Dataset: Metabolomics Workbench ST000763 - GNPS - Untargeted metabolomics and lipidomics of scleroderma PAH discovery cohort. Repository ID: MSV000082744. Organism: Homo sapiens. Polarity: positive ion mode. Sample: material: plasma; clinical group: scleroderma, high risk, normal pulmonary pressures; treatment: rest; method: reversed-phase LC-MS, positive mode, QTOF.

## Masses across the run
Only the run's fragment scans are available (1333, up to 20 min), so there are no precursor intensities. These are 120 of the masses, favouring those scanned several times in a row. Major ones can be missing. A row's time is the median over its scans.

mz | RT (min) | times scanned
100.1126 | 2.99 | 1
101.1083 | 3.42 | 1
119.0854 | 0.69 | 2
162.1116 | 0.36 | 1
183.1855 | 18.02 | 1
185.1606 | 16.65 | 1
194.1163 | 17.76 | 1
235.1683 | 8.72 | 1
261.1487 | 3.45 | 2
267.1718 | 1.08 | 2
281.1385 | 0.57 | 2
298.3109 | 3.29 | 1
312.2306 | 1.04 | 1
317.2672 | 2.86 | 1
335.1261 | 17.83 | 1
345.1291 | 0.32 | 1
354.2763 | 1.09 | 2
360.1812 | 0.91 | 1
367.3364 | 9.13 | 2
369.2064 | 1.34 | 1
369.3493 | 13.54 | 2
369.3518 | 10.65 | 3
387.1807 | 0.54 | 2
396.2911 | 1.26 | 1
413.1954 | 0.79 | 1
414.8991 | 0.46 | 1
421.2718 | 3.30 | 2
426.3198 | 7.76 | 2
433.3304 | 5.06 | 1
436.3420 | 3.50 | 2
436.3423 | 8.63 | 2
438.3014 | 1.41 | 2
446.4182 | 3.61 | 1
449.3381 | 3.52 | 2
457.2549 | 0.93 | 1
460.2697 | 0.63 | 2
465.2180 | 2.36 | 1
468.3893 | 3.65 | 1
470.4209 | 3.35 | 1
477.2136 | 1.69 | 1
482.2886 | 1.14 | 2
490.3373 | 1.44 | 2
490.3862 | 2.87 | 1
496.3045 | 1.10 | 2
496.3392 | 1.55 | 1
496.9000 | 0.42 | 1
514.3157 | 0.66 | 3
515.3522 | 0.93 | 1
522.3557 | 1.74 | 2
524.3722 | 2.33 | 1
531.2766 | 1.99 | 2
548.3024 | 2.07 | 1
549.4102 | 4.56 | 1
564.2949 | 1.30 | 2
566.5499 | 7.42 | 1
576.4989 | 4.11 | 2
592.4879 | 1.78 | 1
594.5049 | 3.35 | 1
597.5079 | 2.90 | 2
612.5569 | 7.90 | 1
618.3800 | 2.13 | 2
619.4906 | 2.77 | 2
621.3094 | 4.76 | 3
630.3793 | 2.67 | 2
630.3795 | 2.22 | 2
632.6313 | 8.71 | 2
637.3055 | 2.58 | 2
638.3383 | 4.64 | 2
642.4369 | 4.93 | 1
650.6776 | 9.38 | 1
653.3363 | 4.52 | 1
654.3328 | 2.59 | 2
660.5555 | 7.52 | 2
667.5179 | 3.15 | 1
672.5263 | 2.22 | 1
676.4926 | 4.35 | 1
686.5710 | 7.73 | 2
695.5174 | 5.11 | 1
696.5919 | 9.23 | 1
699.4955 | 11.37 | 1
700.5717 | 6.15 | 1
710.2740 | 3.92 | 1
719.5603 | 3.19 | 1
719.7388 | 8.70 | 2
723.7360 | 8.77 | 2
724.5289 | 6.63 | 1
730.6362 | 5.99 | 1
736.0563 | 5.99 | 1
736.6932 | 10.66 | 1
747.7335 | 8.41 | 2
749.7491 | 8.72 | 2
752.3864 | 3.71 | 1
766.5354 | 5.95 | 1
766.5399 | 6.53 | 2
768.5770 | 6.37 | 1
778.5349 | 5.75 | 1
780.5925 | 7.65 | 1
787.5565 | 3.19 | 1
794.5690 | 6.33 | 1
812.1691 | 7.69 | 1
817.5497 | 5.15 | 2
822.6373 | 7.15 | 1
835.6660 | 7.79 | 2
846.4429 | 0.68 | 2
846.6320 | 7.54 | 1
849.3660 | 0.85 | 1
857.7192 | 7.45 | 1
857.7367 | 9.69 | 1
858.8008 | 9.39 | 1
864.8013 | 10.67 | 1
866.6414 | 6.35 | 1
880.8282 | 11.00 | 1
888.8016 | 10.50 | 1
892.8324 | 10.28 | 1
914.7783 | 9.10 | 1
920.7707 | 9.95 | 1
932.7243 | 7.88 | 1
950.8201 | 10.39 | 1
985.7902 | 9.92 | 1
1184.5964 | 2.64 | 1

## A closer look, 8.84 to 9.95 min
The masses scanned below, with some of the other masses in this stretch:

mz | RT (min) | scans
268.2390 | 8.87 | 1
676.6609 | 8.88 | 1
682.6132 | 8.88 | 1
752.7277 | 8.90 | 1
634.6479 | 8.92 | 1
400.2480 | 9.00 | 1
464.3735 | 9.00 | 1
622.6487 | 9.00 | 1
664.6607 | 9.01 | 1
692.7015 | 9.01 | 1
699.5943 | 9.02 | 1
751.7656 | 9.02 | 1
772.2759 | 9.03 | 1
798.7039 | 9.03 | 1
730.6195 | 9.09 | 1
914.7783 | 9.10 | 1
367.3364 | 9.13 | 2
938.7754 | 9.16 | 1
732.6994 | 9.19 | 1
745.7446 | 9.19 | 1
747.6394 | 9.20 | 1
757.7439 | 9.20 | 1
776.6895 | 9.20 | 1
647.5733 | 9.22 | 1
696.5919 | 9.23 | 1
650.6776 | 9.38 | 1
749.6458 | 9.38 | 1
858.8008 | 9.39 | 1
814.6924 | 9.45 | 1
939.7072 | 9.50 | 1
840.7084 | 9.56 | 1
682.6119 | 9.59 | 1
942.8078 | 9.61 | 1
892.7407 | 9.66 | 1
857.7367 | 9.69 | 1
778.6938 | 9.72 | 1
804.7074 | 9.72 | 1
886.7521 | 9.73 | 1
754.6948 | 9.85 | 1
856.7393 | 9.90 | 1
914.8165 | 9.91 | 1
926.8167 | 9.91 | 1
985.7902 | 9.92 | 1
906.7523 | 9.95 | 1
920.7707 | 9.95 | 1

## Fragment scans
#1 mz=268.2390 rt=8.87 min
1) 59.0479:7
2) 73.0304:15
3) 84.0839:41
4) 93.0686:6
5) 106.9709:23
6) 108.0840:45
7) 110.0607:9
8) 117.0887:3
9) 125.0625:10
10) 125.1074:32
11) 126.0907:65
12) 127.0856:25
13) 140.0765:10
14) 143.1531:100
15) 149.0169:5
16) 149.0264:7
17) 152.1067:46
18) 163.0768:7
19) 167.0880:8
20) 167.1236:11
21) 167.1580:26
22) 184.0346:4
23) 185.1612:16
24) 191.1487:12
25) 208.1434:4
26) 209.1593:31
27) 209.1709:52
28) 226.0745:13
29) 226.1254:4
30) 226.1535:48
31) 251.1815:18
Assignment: By mass alone: 125.1074 C7H13N2+, 110.0607 C6H8NO+. Formula: undetermined. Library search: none.

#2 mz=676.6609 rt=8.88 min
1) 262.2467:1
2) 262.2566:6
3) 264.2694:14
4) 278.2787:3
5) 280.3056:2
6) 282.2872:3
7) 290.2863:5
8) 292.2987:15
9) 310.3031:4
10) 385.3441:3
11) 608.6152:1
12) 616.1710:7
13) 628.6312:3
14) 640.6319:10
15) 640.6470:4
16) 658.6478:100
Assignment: Tentatively the lipid Cer 44:2;O2 (C44H85NO3, [M+H]+). This scan alone may not settle the call. Estimated probability 0.55.
Assigned peaks: 264.2694: C18H34N+; 290.2863: C20H36N+; 292.2987: C20H38N+; 658.6478: C44H84NO2+

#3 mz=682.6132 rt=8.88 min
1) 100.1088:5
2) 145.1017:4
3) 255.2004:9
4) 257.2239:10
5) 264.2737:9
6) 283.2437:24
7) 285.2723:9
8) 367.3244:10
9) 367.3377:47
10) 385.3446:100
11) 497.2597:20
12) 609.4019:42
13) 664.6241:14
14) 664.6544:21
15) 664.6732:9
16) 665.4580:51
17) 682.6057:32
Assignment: Ion formula probably C45H80NO3+.

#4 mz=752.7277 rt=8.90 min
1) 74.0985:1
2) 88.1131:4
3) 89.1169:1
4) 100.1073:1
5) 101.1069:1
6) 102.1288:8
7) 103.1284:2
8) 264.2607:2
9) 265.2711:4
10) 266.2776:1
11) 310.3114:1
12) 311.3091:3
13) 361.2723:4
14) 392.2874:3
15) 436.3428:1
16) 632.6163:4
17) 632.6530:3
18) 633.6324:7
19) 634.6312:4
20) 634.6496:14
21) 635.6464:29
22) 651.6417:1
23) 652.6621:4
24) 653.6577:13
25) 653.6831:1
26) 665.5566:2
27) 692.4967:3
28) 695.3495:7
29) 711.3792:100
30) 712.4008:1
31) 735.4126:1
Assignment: Ion formula probably C51H94NO2+.

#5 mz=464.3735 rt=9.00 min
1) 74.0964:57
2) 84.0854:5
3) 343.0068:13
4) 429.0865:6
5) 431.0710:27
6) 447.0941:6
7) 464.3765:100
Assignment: Ion formula probably C28H50NO4+. Estimated probability 0.56.
Assigned peaks: 74.0964: C4H12N+; 464.3765: C28H50NO4+ precursor

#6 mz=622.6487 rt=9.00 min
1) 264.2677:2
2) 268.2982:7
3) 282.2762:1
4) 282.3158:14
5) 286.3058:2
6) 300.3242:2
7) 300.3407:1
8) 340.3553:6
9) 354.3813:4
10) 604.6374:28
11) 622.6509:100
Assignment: Ion C41H84NO2+, likely [M+H]+ of C41H83NO2; structure open. This scan alone may not settle the call. Estimated probability 0.91.
Assigned peaks: 264.2677: C18H34N+; 282.3158: C19H40N+; 604.6374: C41H82NO+; 622.6509: C41H84NO2+ precursor
Ranked candidates for C41H83NO2 [M+H]+: 0.16 CCCCCCCCCCCCCCCCCCCCCCC(=O)NC(C)C(O)CCCCCCCCCCCCCCC (in silico); 0.84 none of these

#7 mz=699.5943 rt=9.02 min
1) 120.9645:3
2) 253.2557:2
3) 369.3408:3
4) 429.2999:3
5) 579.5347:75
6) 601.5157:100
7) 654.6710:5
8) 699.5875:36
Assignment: Reads as inorganic or metal-containing ion. Estimated probability 0.80.

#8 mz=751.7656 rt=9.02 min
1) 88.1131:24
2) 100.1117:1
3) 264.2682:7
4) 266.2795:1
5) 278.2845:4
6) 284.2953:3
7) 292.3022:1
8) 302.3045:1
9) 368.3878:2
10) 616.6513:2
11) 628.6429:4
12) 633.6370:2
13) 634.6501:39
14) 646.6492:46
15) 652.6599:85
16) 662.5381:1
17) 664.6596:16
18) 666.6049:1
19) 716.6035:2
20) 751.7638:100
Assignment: By mass alone: 88.1131 C5H14N+. Ranked ion formulas (unconfirmed): C48H99N2O3+ 0.40. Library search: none.

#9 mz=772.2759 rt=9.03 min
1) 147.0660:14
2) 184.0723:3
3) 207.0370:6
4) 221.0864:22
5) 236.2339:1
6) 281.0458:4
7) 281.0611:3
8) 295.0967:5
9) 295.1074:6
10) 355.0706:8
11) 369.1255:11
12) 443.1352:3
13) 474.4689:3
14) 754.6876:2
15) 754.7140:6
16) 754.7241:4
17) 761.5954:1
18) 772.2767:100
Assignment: Reads as siloxane background ion. Estimated probability 0.95.

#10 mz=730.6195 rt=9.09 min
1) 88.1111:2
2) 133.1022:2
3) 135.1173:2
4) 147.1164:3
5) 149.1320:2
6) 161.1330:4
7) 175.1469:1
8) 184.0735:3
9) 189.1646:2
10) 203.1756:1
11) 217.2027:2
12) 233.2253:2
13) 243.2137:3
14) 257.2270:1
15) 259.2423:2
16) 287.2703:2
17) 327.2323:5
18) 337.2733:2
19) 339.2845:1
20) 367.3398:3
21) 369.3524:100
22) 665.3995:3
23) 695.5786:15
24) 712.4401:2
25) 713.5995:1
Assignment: Likely the lipid CE 22:6;O (C49H76O3, [M+NH4]+). Estimated probability 0.85.
Assigned peaks: 327.2323: C22H31O2+; 369.3524: C27H45+; 695.5786: C49H75O2+

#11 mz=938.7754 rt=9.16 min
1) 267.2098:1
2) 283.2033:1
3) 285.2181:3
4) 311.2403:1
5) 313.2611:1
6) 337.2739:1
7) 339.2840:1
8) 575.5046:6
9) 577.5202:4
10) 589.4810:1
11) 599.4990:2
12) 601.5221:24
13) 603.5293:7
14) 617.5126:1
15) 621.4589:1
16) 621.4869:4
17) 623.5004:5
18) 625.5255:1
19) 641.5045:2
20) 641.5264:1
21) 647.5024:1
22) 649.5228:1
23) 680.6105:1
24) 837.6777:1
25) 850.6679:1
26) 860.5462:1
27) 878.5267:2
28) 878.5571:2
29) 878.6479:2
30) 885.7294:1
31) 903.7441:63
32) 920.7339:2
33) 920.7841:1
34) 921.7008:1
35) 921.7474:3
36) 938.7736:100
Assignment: Ion formula probably C59H102NO7+. The selected precursor is its M+2 isotope peak.

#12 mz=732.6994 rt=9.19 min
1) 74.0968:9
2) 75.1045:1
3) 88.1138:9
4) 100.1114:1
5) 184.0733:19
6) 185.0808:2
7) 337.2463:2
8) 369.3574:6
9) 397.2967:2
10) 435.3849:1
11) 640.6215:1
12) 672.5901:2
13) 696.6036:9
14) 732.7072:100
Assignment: By mass alone: 100.1114 C6H14N+, 74.0968 C4H12N+. Formula: undetermined. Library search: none.

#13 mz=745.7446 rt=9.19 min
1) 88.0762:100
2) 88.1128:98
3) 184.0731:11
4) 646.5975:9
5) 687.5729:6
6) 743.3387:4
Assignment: By mass alone: 88.1128 C5H14N+, 88.0762 C4H10NO+. Formula: undetermined. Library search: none.

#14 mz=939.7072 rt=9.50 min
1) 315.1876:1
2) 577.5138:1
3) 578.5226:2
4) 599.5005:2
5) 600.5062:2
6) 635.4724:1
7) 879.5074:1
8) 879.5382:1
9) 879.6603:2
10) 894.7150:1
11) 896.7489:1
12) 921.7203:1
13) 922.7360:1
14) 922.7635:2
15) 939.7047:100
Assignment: Ion formula probably C59H96NaO7+. Another ion of the same compound would help confirm this.

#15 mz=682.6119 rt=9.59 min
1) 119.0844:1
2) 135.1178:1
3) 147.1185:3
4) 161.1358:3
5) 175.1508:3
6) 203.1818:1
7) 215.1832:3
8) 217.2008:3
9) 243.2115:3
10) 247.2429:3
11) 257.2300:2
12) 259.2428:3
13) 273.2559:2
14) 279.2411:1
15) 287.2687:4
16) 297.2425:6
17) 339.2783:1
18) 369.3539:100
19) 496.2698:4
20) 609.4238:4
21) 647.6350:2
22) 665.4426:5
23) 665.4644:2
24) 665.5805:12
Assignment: Tentatively the lipid CE 18:2;O (C45H76O3, [M+NH4]+). This scan alone may not settle the call. Estimated probability 0.59.
Assigned peaks: 297.2425: C18H33O3+; 369.3539: C27H45+

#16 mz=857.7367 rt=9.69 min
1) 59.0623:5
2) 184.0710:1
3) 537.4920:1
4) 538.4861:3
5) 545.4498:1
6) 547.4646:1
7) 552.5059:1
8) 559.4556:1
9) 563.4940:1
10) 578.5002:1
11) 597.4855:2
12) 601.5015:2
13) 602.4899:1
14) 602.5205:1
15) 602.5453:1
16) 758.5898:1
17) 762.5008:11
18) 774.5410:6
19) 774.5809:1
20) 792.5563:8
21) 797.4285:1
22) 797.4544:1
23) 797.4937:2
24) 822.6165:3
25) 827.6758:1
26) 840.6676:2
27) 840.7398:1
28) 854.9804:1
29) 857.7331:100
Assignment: Ion formula probably C53H97N2O6+. Another ion of the same compound would help confirm this.

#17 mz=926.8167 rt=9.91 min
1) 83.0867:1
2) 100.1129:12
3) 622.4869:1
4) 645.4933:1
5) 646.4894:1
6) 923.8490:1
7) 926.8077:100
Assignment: By mass alone: 100.1129 C6H14N+, 83.0867 C6H11+. Formula: undetermined. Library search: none.

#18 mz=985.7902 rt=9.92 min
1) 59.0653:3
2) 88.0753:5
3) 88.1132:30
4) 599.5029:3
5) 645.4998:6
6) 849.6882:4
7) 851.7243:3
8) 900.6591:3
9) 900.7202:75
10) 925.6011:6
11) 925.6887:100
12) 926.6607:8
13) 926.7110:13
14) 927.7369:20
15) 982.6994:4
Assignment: Ion formula probably C63H105N2O6+. Another ion of the same compound would help confirm this. Estimated probability 0.66.
Assigned peaks: 88.0753: C4H10NO+; 88.1132: C5H14N+; 645.4998: C42H65N2O3+; 900.7202: C62H94NO3+; 927.7369: C60H97NO6+•

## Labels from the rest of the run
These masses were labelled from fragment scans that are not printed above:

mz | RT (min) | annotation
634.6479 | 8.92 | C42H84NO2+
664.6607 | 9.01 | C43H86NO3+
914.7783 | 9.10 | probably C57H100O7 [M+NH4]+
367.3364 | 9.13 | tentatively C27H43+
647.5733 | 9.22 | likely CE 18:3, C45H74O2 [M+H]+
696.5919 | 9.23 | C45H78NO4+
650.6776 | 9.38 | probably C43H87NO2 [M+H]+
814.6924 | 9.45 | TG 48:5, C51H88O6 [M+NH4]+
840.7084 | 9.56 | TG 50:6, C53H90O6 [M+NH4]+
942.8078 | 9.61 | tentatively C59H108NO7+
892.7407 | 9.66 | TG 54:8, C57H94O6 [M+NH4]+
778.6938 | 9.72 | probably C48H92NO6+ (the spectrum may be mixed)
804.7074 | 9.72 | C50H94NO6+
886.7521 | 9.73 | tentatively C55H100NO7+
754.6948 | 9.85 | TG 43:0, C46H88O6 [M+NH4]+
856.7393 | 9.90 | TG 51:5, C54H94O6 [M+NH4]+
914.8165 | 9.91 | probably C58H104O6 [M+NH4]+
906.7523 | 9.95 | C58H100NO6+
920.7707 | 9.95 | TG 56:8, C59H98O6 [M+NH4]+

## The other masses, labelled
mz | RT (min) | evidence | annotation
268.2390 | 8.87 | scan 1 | no label
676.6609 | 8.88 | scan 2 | tentatively Cer 44:2;O2, C44H85NO3 [M+H]+
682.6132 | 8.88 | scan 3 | tentatively C45H80NO3+
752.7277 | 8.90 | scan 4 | tentatively C51H94NO2+
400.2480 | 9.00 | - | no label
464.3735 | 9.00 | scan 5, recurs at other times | tentatively C28H50NO4+ (perhaps background, or a peak's tail)
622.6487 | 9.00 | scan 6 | probably C41H83NO2 [M+H]+
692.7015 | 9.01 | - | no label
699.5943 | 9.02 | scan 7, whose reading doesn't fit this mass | no label
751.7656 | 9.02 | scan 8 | no label
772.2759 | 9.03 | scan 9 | probably a siloxane background ion
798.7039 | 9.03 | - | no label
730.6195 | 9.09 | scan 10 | likely CE 22:6;O, C49H76O3 [M+NH4]+
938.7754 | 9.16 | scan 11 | perhaps an isotope peak of C59H102NO7+
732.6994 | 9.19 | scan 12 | no label
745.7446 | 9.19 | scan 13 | no label
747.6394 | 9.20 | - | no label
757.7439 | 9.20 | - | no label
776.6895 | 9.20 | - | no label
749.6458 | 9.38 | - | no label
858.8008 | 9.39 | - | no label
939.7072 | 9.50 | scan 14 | tentatively C59H96NaO7+
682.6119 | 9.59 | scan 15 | tentatively CE 18:2;O, C45H76O3 [M+NH4]+
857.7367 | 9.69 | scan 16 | tentatively C53H97N2O6+
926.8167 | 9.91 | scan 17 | no label
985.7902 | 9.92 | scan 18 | tentatively C63H105N2O6+